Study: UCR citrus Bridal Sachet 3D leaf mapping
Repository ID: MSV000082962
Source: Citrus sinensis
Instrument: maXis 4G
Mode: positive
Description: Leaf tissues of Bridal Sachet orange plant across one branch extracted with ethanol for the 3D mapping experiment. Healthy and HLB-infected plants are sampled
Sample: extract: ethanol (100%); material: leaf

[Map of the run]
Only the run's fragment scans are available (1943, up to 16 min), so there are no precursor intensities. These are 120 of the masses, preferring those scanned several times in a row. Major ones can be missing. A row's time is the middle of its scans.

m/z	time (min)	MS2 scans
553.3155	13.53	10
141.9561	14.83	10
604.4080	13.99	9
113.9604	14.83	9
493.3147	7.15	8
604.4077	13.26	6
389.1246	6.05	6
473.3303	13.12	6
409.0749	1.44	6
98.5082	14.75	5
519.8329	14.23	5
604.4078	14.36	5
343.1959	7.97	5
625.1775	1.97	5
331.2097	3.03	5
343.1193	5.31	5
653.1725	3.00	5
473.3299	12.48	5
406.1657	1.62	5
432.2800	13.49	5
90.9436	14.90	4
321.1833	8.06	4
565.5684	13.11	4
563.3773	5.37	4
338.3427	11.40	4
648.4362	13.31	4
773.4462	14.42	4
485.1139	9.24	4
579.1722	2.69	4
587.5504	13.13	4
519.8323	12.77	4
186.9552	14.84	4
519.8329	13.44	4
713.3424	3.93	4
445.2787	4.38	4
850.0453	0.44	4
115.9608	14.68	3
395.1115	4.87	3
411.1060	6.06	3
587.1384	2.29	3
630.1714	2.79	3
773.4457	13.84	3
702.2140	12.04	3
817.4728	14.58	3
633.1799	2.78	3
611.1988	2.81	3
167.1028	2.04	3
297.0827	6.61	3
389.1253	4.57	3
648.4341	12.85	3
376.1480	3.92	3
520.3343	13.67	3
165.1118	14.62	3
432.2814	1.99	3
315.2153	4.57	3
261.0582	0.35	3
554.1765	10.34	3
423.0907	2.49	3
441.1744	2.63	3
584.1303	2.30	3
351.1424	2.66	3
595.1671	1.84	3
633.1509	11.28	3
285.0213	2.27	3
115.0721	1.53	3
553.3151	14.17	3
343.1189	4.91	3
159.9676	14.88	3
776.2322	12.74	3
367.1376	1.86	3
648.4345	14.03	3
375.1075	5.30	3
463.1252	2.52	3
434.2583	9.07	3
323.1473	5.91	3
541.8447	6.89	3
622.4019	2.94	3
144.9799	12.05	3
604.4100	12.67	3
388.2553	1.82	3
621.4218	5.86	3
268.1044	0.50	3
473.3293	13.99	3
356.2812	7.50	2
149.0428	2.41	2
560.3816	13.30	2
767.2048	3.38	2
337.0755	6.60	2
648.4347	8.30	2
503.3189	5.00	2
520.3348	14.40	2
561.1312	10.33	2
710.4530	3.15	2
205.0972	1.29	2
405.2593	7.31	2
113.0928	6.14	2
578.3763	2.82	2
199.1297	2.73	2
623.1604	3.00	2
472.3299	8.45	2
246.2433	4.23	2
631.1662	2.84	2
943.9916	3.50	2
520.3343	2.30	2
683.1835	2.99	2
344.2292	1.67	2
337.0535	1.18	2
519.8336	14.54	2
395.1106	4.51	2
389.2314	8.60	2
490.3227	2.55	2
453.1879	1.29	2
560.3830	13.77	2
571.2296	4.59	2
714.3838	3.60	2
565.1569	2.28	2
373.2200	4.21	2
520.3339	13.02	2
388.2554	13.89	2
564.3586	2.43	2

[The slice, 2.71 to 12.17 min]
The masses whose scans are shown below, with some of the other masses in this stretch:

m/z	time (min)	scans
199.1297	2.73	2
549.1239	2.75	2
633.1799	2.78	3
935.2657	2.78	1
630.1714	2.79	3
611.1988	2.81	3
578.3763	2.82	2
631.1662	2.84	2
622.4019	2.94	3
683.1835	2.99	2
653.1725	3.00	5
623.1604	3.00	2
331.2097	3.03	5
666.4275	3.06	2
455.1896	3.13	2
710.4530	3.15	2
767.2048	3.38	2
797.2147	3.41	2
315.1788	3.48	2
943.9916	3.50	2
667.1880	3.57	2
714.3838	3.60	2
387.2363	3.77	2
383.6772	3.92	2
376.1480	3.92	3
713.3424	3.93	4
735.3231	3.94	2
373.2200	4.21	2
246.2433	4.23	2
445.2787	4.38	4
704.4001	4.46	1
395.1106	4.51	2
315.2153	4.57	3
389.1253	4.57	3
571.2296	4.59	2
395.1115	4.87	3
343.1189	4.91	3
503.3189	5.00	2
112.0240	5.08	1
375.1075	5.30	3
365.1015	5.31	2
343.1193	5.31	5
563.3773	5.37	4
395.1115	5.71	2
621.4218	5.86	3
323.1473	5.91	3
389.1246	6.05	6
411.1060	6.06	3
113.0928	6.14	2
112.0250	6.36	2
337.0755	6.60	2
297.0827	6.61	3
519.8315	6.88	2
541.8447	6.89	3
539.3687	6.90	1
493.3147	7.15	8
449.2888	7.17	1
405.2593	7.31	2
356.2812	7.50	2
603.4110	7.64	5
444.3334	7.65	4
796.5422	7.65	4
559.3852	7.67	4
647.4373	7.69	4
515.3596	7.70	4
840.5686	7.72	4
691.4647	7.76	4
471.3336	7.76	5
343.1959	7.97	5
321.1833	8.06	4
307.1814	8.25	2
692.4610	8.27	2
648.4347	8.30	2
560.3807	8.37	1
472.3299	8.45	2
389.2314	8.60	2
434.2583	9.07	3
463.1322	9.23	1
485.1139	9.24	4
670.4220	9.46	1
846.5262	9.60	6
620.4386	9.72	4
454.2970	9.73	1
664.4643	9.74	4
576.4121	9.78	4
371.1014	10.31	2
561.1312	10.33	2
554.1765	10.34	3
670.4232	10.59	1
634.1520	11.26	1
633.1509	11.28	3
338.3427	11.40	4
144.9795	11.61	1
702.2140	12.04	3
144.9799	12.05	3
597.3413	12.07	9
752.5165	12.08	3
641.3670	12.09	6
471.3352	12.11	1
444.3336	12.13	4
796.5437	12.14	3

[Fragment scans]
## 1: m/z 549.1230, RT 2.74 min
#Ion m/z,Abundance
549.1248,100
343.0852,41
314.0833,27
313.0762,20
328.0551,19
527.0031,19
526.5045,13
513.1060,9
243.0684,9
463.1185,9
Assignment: Ion formula probably C25H25O14+.

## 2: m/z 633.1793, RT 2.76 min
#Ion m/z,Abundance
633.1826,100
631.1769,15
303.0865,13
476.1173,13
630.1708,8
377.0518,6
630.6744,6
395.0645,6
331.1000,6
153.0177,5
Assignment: The ion is C28H34NaO15+.
Peak assignments:
153.0177 C7H5O4+
303.0865 C16H15O6+
633.1826 C28H34NaO15+ precursor

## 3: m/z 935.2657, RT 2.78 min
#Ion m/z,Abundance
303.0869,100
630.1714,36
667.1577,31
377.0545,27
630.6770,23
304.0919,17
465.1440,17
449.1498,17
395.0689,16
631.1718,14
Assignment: Likely formula C39H50O26 ([M+H]+, ion C39H51O26+).
Peak assignments:
303.0869 C16H15O6+
377.0545 C10H17O15+
667.1577 C22H35O23+

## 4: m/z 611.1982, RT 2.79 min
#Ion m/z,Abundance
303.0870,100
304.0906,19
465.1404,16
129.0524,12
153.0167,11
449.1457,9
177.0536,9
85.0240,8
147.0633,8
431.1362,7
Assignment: C28H34O15, seen as [M+H]+. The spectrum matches Hesperidin, COc1ccc(C2CC(=O)c3c(O)cc(OC4OC(COC5OC(C)C(O)C(O)C5O)C(O)C(O)C4O)cc3O2)cc1O (MSI level 2). Alternative with the same formula: Neohesperidin (COc1ccc(C2CC(=O)c3c(O)cc(OC4OC(CO)C(O)C(O)C4OC4OC(C)C(O)C(O)C4O)cc3O2)cc1O). (Phenylpropanoids and polyketides > Flavonoids).
Peak assignments:
147.0633 C6H11O4+
153.0167 C7H5O4+
177.0536 C10H9O3+
303.0870 C16H15O6+
465.1404 C22H25O11+

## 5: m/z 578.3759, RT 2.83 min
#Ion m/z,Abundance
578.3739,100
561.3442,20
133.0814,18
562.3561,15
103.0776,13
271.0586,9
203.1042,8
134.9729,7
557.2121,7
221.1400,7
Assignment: Ion formula probably C25H56NO13+.

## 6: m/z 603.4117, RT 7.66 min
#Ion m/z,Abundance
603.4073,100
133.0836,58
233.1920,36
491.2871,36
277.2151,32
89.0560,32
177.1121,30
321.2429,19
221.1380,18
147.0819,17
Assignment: The ion is C32H59O10+. A better scan would help confirm this.

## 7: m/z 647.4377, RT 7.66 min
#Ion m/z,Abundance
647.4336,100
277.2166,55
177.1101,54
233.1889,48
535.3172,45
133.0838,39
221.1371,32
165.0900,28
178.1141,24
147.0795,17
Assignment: Ion formula probably C34H63O11+.
Peak assignments:
147.0795 C10H11O+
165.0900 C10H13O2+
177.1101 C8H17O4+
221.1371 C10H21O5+
233.1889 C16H25O+
277.2166 C18H29O2+
647.4336 C34H63O11+ precursor
Candidates for C34H62O11 [M+H]+, with the chance of each:
Oxtoxynol-10, CC(C)(C)CC(C)(C)c1ccc(OCCOCCOCCOCCOCCOCCOCCOCCOCCOCCO)cc1, p=0.21
CC(C)(C)c1ccc(OCCOCCOCCOCCOCCOCCOCCOCCOCCOCCO)c(C(C)(C)C)c1, p=0.12
CCCCCCCCc1ccc(OCCOCCOCCOCCOCCOCCOCCOCCOCCOCCO)cc1, p=0.06
CC(C)CCCCCc1ccc(OCCOCCOCCOCCOCCOCCOCCOCCOCCOCCO)cc1, p=0.05
CCCCCCCCc1ccccc1OCCOCCOCCOCCOCCOCCOCCOCCOCCOCCO, p=0.04
none of these, p=0.52

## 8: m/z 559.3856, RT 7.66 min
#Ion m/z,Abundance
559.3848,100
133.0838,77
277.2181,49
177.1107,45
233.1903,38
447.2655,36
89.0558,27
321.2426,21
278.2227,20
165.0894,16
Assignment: The ion is C30H55O9+.

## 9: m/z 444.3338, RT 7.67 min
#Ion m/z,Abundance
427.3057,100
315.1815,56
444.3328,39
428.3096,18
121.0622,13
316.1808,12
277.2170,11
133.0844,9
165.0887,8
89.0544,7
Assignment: [M+NH4]+ of C24H42O6, probably CC(C)(C)CC(C)(C)c1ccc(OCCOCCOCCOCCOCCO)cc1. Class: Benzene and substituted derivatives. A better scan would help confirm this.
Peak assignments:
315.1815 C16H27O6+ (piece *c1ccc(OCCOCCOCCOCCOCCO)cc1)
427.3057 C24H43O6+ (NH3 lost)
444.3328 C24H46NO6+ precursor
Candidates for C24H42O6 [M+NH4]+, with the chance of each:
CC(C)(C)CC(C)(C)c1ccc(OCCOCCOCCOCCOCCO)cc1, p=0.72
none of these, p=0.28

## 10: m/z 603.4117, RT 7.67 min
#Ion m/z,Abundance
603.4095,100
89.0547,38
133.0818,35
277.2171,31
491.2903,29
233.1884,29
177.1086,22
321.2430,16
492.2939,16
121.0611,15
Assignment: The ion is C32H59O10+. A better scan would help confirm this.

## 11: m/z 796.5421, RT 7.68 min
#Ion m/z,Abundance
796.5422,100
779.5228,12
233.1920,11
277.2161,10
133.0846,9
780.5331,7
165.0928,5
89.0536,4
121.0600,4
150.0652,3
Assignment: Ion formula probably C40H78NO14+. A better scan would help confirm this.

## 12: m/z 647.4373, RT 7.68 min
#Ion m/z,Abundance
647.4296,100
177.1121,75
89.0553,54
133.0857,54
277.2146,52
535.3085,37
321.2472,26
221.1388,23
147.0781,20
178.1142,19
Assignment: Ion formula probably C34H63O11+.
Peak assignments:
177.1121 C8H17O4+
221.1388 C10H21O5+
277.2146 C18H29O2+
535.3085 C26H47O11+
647.4296 C34H63O11+ precursor
Candidates for C34H62O11 [M+H]+, with the chance of each:
CC(C)(C)c1ccc(OCCOCCOCCOCCOCCOCCOCCOCCOCCOCCO)c(C(C)(C)C)c1, p=0.21
Oxtoxynol-10, CC(C)(C)CC(C)(C)c1ccc(OCCOCCOCCOCCOCCOCCOCCOCCOCCOCCO)cc1, p=0.15
CCCCCCCCc1ccc(C(O)COCCOCCOCCOCCOCCOCCOCCOCCOCCO)cc1, p=0.06
CCCCCCCCc1ccc(OCCOCCOCCOCCOCCOCCOCCOCCOCCOCCO)cc1, p=0.05
CC(C)CCCCCc1ccc(OCCOCCOCCOCCOCCOCCOCCOCCOCCOCCO)cc1, p=0.03
none of these, p=0.50

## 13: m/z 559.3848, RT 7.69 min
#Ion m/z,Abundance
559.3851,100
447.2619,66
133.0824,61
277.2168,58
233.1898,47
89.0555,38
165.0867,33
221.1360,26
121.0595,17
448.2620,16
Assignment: Ion formula probably C30H55O9+. A better scan would help confirm this.

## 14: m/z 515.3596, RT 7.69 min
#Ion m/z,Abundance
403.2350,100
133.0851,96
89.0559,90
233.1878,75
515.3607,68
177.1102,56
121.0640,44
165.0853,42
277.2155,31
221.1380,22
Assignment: Ion formula probably C28H51O8+. A better scan would help confirm this.
Peak assignments:
121.0640 C8H9O+
233.1878 C16H25O+
277.2155 C18H29O2+
403.2350 C20H35O8+
515.3607 C28H51O8+ precursor
Candidates for C28H50O8 [M+H]+, with the chance of each:
CCCCCCCCc1ccc(OCCOCCOCCOCCOCCOCCOCCO)cc1, p=0.16
CC(C)(C)CC(C)(C)c1ccc(OCCOCCOCCOCCOCCOCCOCCO)cc1, p=0.15
CCCCCC(C)(C)c1ccc(OCCOCCOCCOCCOCCOCCOCCO)cc1, p=0.07
CCCCCCCCc1ccc(C(O)COCCOCCOCCOCCOCCOCCO)cc1, p=0.04
CCCCCCCCc1ccccc1OCCOCCOCCOCCOCCOCCOCCO, p=0.03
none of these, p=0.55

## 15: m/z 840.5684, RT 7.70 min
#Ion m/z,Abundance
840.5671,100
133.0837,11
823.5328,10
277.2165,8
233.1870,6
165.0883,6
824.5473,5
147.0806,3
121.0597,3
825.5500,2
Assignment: The ion is C42H82NO15+. A better scan would help confirm this.

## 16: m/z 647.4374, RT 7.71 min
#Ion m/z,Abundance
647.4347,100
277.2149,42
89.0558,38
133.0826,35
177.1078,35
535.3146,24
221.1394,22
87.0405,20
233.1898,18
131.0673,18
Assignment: Ion formula probably C34H63O11+.

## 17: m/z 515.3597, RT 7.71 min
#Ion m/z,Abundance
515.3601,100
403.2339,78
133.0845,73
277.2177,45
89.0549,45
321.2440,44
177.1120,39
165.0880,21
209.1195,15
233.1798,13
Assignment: Ion formula probably C28H51O8+. A better scan would help confirm this.
Peak assignments:
277.2177 C18H29O2+
321.2440 C20H33O3+
403.2339 C20H35O8+
515.3601 C28H51O8+ precursor
Candidates for C28H50O8 [M+H]+, with the chance of each:
CCCCCCCCc1ccc(OCCOCCOCCOCCOCCOCCOCCO)cc1, p=0.16
CC(C)(C)CC(C)(C)c1ccc(OCCOCCOCCOCCOCCOCCOCCO)cc1, p=0.15
CCCCCC(C)(C)c1ccc(OCCOCCOCCOCCOCCOCCOCCO)cc1, p=0.07
CCCCCCCCc1ccc(C(O)COCCOCCOCCOCCOCCOCCO)cc1, p=0.04
CCCCCCCCc1ccccc1OCCOCCOCCOCCOCCOCCOCCO, p=0.03
none of these, p=0.55

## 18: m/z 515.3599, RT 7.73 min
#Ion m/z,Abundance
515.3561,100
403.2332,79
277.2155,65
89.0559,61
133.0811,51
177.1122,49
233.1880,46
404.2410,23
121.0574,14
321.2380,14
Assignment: Likely formula C28H50O8 ([M+H]+, ion C28H51O8+). A better scan would help confirm this.
Peak assignments:
233.1880 C16H25O+
277.2155 C18H29O2+
403.2332 C20H35O8+
515.3561 C28H51O8+ precursor
Candidates for C28H50O8 [M+H]+, with the chance of each:
CC(C)(C)CC(C)(C)c1ccc(OCCOCCOCCOCCOCCOCCOCCO)cc1, p=0.26
CCCCCCCCc1ccc(OCCOCCOCCOCCOCCOCCOCCO)cc1, p=0.10
CCCCCC(C)(C)c1ccc(OCCOCCOCCOCCOCCOCCOCCO)cc1, p=0.03
none of these, p=0.61

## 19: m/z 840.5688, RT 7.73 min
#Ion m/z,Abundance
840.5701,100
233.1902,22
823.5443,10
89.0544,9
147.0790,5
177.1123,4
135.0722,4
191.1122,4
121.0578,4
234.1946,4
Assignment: Likely formula C42H78O15 ([M+NH4]+, ion C42H82NO15+). A better scan would help confirm this.
Peak assignments:
147.0790 C10H11O+
177.1123 C8H17O4+
233.1902 C16H25O+
823.5443 C42H79O15+ (NH3 lost)
840.5701 C42H82NO15+ precursor
Candidates for C42H78O15 [M+NH4]+, with the chance of each:
Triton X-100.14, CC(C)(C)CC(C)(C)c1ccc(OCCOCCOCCOCCOCCOCCOCCOCCOCCOCCOCCOCCOCCOCCO)cc1, p=0.30
CCCCCCCCc1ccc(OCCOCCOCCOCCOCCOCCOCCOCCOCCOCCOCCOCCOCCOCCO)cc1, p=0.09
none of these, p=0.61

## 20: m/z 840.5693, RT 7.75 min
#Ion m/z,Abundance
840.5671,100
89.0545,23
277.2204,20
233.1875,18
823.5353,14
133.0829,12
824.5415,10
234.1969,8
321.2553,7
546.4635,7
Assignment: The ion is C42H82NO15+. A better scan would help confirm this.

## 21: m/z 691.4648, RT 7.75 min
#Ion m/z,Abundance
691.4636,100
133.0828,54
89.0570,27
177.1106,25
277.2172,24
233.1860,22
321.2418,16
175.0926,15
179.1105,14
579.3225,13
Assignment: Ion formula probably C36H67O12+. A better scan would help confirm this.

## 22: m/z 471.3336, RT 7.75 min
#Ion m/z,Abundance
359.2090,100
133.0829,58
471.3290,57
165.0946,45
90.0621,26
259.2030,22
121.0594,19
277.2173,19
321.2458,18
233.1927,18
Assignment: Ion formula probably C26H47O7+. A better scan would help confirm this. Some main peaks are unassigned, so the spectrum may be mixed.

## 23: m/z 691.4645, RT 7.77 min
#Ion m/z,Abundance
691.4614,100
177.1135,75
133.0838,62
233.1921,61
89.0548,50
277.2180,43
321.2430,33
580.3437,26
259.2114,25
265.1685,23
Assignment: Ion formula probably C36H67O12+. A better scan would help confirm this. Some main peaks are unassigned, so the spectrum may be mixed.

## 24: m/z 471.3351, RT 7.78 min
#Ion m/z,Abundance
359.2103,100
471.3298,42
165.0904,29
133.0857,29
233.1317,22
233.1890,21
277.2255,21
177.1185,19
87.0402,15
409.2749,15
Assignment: Ion formula probably C26H47O7+. A better scan would help confirm this. Some main peaks are unassigned, so the spectrum may be mixed.

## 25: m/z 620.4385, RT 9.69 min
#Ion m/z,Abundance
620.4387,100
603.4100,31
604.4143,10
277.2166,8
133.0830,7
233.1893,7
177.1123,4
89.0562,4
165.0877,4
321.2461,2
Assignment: Tentatively Igepal CA, CC(C)(C)CC(C)(C)c1ccc(OCCOCCOCCOCCOCCOCCOCCOCCOCCO)cc1 (C32H58O10, [M+NH4]+). Class: Benzene and substituted derivatives.
Peak assignments:
177.1123 C8H17O4+
233.1893 C16H25O+
277.2166 C18H29O2+
603.4100 C32H59O10+ (NH3 lost)
620.4387 C32H62NO10+ precursor
Candidates for C32H58O10 [M+NH4]+, with the chance of each:
Igepal CA, CC(C)(C)CC(C)(C)c1ccc(OCCOCCOCCOCCOCCOCCOCCOCCOCCO)cc1, p=0.59
CCCCCCCCc1ccc(OCCOCCOCCOCCOCCOCCOCCOCCOCCO)cc1, p=0.13
none of these, p=0.28

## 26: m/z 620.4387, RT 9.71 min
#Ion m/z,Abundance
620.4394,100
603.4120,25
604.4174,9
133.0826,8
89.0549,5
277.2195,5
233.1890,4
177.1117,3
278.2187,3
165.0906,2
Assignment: Tentatively Igepal CA, CC(C)(C)CC(C)(C)c1ccc(OCCOCCOCCOCCOCCOCCOCCOCCOCCO)cc1 (C32H58O10, [M+NH4]+). Class: Benzene and substituted derivatives.
Peak assignments:
165.0906 C10H13O2+
177.1117 C8H17O4+
233.1890 C16H25O+
603.4120 C32H59O10+ (NH3 lost)
620.4394 C32H62NO10+ precursor
Candidates for C32H58O10 [M+NH4]+, with the chance of each:
Igepal CA, CC(C)(C)CC(C)(C)c1ccc(OCCOCCOCCOCCOCCOCCOCCOCCOCCO)cc1, p=0.59
CCCCCCCCc1ccc(OCCOCCOCCOCCOCCOCCOCCOCCOCCO)cc1, p=0.13
none of these, p=0.28

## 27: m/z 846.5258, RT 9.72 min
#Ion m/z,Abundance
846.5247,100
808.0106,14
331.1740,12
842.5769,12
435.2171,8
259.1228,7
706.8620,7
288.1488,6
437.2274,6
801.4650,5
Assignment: Losses from the precursor: C2H7N to 801.4650.

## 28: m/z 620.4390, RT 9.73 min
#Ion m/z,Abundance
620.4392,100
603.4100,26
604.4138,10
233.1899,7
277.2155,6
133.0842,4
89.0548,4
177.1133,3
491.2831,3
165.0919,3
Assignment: Tentatively Igepal CA, CC(C)(C)CC(C)(C)c1ccc(OCCOCCOCCOCCOCCOCCOCCOCCOCCO)cc1 (C32H58O10, [M+NH4]+). Class: Benzene and substituted derivatives.
Peak assignments:
165.0919 C10H13O2+
233.1899 C16H25O+
277.2155 C18H29O2+
491.2831 C24H43O10+
603.4100 C32H59O10+ (NH3 lost)
620.4392 C32H62NO10+ precursor
Candidates for C32H58O10 [M+NH4]+, with the chance of each:
Igepal CA, CC(C)(C)CC(C)(C)c1ccc(OCCOCCOCCOCCOCCOCCOCCOCCOCCO)cc1, p=0.58
CCCCCCCCc1ccc(OCCOCCOCCOCCOCCOCCOCCOCCOCCO)cc1, p=0.13
none of these, p=0.29

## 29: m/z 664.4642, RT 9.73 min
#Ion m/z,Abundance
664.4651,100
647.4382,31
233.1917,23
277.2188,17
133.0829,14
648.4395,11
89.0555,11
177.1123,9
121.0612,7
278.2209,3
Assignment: Tentatively Oxtoxynol-10, CC(C)(C)CC(C)(C)c1ccc(OCCOCCOCCOCCOCCOCCOCCOCCOCCOCCO)cc1 (C34H62O11, [M+NH4]+).

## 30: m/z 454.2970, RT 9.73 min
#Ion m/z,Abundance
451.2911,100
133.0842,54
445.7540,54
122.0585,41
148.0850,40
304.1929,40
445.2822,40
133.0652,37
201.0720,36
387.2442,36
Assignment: No confident match or formula.

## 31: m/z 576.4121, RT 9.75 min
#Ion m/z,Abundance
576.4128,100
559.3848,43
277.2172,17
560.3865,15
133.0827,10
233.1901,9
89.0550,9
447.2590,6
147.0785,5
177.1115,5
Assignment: [M+NH4]+ of C30H54O9, probably Anapoe-X-114, CC(C)(C)CC(C)(C)c1ccc(OCCOCCOCCOCCOCCOCCOCCOCCO)cc1. Class: Benzene and substituted derivatives.
Peak assignments:
147.0785 C10H11O+
177.1115 C8H17O4+ (piece *CCOCCOCCOCCO)
233.1901 C16H25O+ (piece *CCOc1ccc(C(C)(C)CC(C)(C)C)cc1)
277.2172 C18H29O2+ (piece *CCOCCOc1ccc(C(C)(C)CC(C)(C)C)cc1)
447.2590 C22H39O9+ (piece *c1ccc(OCCOCCOCCOCCOCCOCCOCCOCCO)cc1)
559.3848 C30H55O9+ (NH3 lost)
576.4128 C30H58NO9+ precursor
Candidates for C30H54O9 [M+NH4]+, with the chance of each:
Anapoe-X-114, CC(C)(C)CC(C)(C)c1ccc(OCCOCCOCCOCCOCCOCCOCCOCCO)cc1, p=0.73
CCCCCCCCc1ccc(OCCOCCOCCOCCOCCOCCOCCOCCO)cc1, p=0.04
none of these, p=0.23

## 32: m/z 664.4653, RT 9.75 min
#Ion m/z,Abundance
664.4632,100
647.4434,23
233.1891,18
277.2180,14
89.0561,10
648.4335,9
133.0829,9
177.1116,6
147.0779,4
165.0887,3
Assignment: The ion is C34H66NO11+. A better scan would help confirm this.

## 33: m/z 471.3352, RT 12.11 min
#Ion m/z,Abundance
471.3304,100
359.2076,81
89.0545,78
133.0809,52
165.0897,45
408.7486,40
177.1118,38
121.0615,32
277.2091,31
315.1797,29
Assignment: Ion formula probably C26H47O7+. A better scan would help confirm this. Some main peaks are unassigned, so the spectrum may be mixed.

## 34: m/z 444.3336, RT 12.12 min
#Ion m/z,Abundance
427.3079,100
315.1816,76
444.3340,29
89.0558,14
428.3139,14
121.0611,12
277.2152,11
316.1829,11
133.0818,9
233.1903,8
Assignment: [M+NH4]+ of C24H42O6, probably CC(C)(C)CC(C)(C)c1ccc(OCCOCCOCCOCCOCCO)cc1. Class: Benzene and substituted derivatives.
Peak assignments:
233.1903 C16H25O+ (piece *CCOc1ccc(C(C)(C)CC(C)(C)C)cc1)
315.1816 C16H27O6+ (piece *c1ccc(OCCOCCOCCOCCOCCO)cc1)
427.3079 C24H43O6+ (NH3 lost)
444.3340 C24H46NO6+ precursor
Candidates for C24H42O6 [M+NH4]+, with the chance of each:
CC(C)(C)CC(C)(C)c1ccc(OCCOCCOCCOCCOCCO)cc1, p=0.74
CCCCCC(C)(C)c1ccc(OCCOCCOCCOCCOCCO)cc1, p=0.05
none of these, p=0.21

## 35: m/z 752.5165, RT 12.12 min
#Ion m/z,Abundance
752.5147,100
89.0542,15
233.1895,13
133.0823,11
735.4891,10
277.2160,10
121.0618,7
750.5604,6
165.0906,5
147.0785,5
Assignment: Ion formula probably C38H74NO13+.
Peak assignments:
147.0785 C10H11O+
165.0906 C10H13O2+
233.1895 C16H25O+
277.2160 C18H29O2+
735.4891 C38H71O13+ (NH3 lost)
752.5147 C38H74NO13+ precursor

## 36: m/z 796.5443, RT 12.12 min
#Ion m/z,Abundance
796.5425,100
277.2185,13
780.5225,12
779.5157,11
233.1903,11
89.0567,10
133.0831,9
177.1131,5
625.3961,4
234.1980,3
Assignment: Ion formula probably C40H78NO14+.
Peak assignments:
177.1131 C8H17O4+
233.1903 C16H25O+
779.5157 C40H75O14+ (NH3 lost)
796.5425 C40H78NO14+ precursor

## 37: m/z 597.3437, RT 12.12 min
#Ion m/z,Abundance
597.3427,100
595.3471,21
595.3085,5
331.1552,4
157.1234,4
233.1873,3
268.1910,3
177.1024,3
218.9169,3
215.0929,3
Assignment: Ion formula probably C30H54KO9+. This ion alone may not settle the call.

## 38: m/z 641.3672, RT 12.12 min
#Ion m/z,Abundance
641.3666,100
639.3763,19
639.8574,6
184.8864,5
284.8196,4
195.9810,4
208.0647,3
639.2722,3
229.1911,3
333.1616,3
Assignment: The ion is C32H58KO10+. This ion alone may not settle the call.

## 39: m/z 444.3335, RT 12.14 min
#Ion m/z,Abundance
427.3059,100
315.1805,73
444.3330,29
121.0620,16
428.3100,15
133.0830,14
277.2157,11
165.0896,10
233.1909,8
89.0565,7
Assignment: [M+NH4]+ of C24H42O6, probably CC(C)(C)CC(C)(C)c1ccc(OCCOCCOCCOCCOCCO)cc1. Class: Benzene and substituted derivatives.
Peak assignments:
165.0896 C10H13O2+
233.1909 C16H25O+ (piece *CCOc1ccc(C(C)(C)CC(C)(C)C)cc1)
315.1805 C16H27O6+ (piece *c1ccc(OCCOCCOCCOCCOCCO)cc1)
427.3059 C24H43O6+ (NH3 lost)
444.3330 C24H46NO6+ precursor
Candidates for C24H42O6 [M+NH4]+, with the chance of each:
CC(C)(C)CC(C)(C)c1ccc(OCCOCCOCCOCCOCCO)cc1, p=0.75
CCCCCC(C)(C)c1ccc(OCCOCCOCCOCCOCCO)cc1, p=0.05
none of these, p=0.20

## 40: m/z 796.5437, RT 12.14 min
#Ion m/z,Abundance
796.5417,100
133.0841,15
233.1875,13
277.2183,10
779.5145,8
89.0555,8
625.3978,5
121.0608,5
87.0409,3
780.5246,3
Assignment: The ion is C40H78NO14+. A better scan would help confirm this.
Peak assignments:
233.1875 C16H25O+
779.5145 C40H75O14+ (NH3 lost)
796.5417 C40H78NO14+ precursor

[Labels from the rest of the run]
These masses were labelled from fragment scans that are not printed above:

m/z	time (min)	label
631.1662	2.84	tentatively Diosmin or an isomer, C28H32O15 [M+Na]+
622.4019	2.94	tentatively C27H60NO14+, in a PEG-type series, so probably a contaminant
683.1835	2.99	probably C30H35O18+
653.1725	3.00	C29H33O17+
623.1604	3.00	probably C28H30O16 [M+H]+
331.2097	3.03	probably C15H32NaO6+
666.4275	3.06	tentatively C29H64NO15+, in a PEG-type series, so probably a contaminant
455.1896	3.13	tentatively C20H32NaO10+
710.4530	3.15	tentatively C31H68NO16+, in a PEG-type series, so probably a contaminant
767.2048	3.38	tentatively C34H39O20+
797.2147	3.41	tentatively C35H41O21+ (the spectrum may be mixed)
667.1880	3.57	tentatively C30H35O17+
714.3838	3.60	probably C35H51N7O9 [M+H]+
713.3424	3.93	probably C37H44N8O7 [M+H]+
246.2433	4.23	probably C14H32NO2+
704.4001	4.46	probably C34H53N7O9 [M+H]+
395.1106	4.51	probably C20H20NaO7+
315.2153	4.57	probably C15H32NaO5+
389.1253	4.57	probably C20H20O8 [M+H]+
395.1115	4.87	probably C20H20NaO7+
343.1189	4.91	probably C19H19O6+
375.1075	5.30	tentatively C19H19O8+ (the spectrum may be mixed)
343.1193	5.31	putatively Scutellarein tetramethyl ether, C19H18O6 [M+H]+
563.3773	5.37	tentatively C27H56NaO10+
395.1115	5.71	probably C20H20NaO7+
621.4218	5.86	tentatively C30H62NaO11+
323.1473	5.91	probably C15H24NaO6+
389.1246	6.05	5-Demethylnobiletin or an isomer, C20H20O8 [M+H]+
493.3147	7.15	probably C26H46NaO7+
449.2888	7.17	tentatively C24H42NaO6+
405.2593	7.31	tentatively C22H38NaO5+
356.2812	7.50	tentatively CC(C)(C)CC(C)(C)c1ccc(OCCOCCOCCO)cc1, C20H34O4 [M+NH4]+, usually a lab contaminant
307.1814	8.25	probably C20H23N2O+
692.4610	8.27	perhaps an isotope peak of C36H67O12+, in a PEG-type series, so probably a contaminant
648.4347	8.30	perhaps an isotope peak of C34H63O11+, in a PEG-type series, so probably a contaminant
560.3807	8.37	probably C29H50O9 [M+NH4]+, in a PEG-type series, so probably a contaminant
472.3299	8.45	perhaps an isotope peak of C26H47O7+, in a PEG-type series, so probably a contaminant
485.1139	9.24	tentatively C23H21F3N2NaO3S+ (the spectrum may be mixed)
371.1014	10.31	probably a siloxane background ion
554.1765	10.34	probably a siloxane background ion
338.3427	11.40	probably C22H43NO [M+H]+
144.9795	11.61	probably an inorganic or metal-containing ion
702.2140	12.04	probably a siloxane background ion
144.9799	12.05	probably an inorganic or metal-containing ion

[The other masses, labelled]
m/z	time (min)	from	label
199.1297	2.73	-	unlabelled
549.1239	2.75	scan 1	tentatively C25H25O14+
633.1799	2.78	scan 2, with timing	probably [M+Na]+ of the molecule that gives 611.1988 (putatively Hesperidin or an isomer)
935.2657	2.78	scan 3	probably C39H50O26 [M+H]+
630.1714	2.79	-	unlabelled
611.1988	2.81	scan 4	putatively Hesperidin or an isomer, C28H34O15 [M+H]+
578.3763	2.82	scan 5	tentatively C25H56NO13+, in a PEG-type series, so probably a contaminant
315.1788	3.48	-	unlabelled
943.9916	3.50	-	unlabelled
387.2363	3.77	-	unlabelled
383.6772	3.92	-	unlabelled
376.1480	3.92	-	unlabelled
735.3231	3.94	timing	probably [M+Na]+ of the molecule that gives 713.3424 (C37H44N8O7)
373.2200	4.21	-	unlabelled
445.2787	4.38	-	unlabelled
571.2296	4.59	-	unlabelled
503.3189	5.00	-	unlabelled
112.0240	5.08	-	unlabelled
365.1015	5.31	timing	probably [M+Na]+ of the molecule that gives 343.1193 (putatively Scutellarein tetramethyl ether)
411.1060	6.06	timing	probably [M+Na]+ of the molecule that gives 389.1246 (5-Demethylnobiletin or an isomer)
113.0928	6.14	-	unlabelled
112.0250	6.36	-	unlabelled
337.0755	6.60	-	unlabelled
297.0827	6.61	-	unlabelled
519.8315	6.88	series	likely a PEG-type polymer or detergent, in a series with steps of C2H4O
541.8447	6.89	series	likely a PEG-type polymer or detergent, in a series with steps of C2H4O
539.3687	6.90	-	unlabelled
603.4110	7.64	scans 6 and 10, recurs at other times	probably C32H59O10+ (perhaps background, or a peak's tail)
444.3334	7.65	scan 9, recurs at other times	likely CC(C)(C)CC(C)(C)c1ccc(OCCOCCOCCOCCOCCO)cc1, C24H42O6 [M+NH4]+, usually a lab contaminant (perhaps background, or a peak's tail)
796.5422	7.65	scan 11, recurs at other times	tentatively C40H78NO14+ (perhaps background, or a peak's tail)
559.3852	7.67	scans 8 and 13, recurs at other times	probably C30H55O9+ (perhaps background, or a peak's tail)
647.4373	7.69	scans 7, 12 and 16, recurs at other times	tentatively C34H63O11+ (perhaps background, or a peak's tail)
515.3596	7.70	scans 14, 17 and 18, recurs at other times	probably C28H50O8 [M+H]+ (perhaps background, or a peak's tail)
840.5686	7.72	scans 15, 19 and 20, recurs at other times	probably C42H78O15 [M+NH4]+ (perhaps background, or a peak's tail)
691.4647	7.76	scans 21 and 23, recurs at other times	tentatively C36H67O12+ (perhaps background, or a peak's tail)
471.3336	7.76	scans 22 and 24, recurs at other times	tentatively C26H47O7+ (the spectrum may be mixed) (perhaps background, or a peak's tail)
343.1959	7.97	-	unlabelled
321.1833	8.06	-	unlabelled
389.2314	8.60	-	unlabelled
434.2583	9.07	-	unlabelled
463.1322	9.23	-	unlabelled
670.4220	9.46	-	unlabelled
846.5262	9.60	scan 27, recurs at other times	unlabelled (perhaps background, or a peak's tail)
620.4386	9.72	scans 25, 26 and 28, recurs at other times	tentatively Igepal CA, C32H58O10 [M+NH4]+, usually a lab contaminant (perhaps background, or a peak's tail)
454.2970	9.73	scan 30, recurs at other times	unlabelled (perhaps background, or a peak's tail)
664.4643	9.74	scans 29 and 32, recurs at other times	tentatively Oxtoxynol-10, C34H62O11 [M+NH4]+, usually a lab contaminant (perhaps background, or a peak's tail)
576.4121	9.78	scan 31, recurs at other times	likely Anapoe-X-114, C30H54O9 [M+NH4]+, usually a lab contaminant (perhaps background, or a peak's tail)
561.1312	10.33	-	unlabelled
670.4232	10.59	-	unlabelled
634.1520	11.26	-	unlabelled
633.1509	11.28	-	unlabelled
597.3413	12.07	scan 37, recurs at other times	tentatively C30H54KO9+ (perhaps background, or a peak's tail)
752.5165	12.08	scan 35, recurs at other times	tentatively C38H74NO13+ (perhaps background, or a peak's tail)
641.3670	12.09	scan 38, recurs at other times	probably C32H58KO10+ (perhaps background, or a peak's tail)
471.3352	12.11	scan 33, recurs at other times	tentatively C26H47O7+ (the spectrum may be mixed) (perhaps background, or a peak's tail)
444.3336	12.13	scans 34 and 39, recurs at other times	likely CC(C)(C)CC(C)(C)c1ccc(OCCOCCOCCOCCOCCO)cc1, C24H42O6 [M+NH4]+, usually a lab contaminant (perhaps background, or a peak's tail)
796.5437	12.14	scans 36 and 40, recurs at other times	tentatively C40H78NO14+ (perhaps background, or a peak's tail)

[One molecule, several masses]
- At 2.81 min, 2 masses probably come from one molecule, putatively Hesperidin or an isomer (C28H34O15): 611.1988 [M+H]+ and 633.1799 [M+Na]+.
- At 3.93 min, 2 masses probably come from one molecule, C37H44N8O7: 713.3424 [M+H]+ and 735.3231 [M+Na]+.
- At 5.31 min, 2 masses probably come from one molecule, putatively Scutellarein tetramethyl ether (C19H18O6): 343.1193 [M+H]+ and 365.1015 [M+Na]+.
- At 6.05 min, 2 masses probably come from one molecule, 5-Demethylnobiletin or an isomer (C20H20O8): 389.1246 [M+H]+ and 411.1060 [M+Na]+.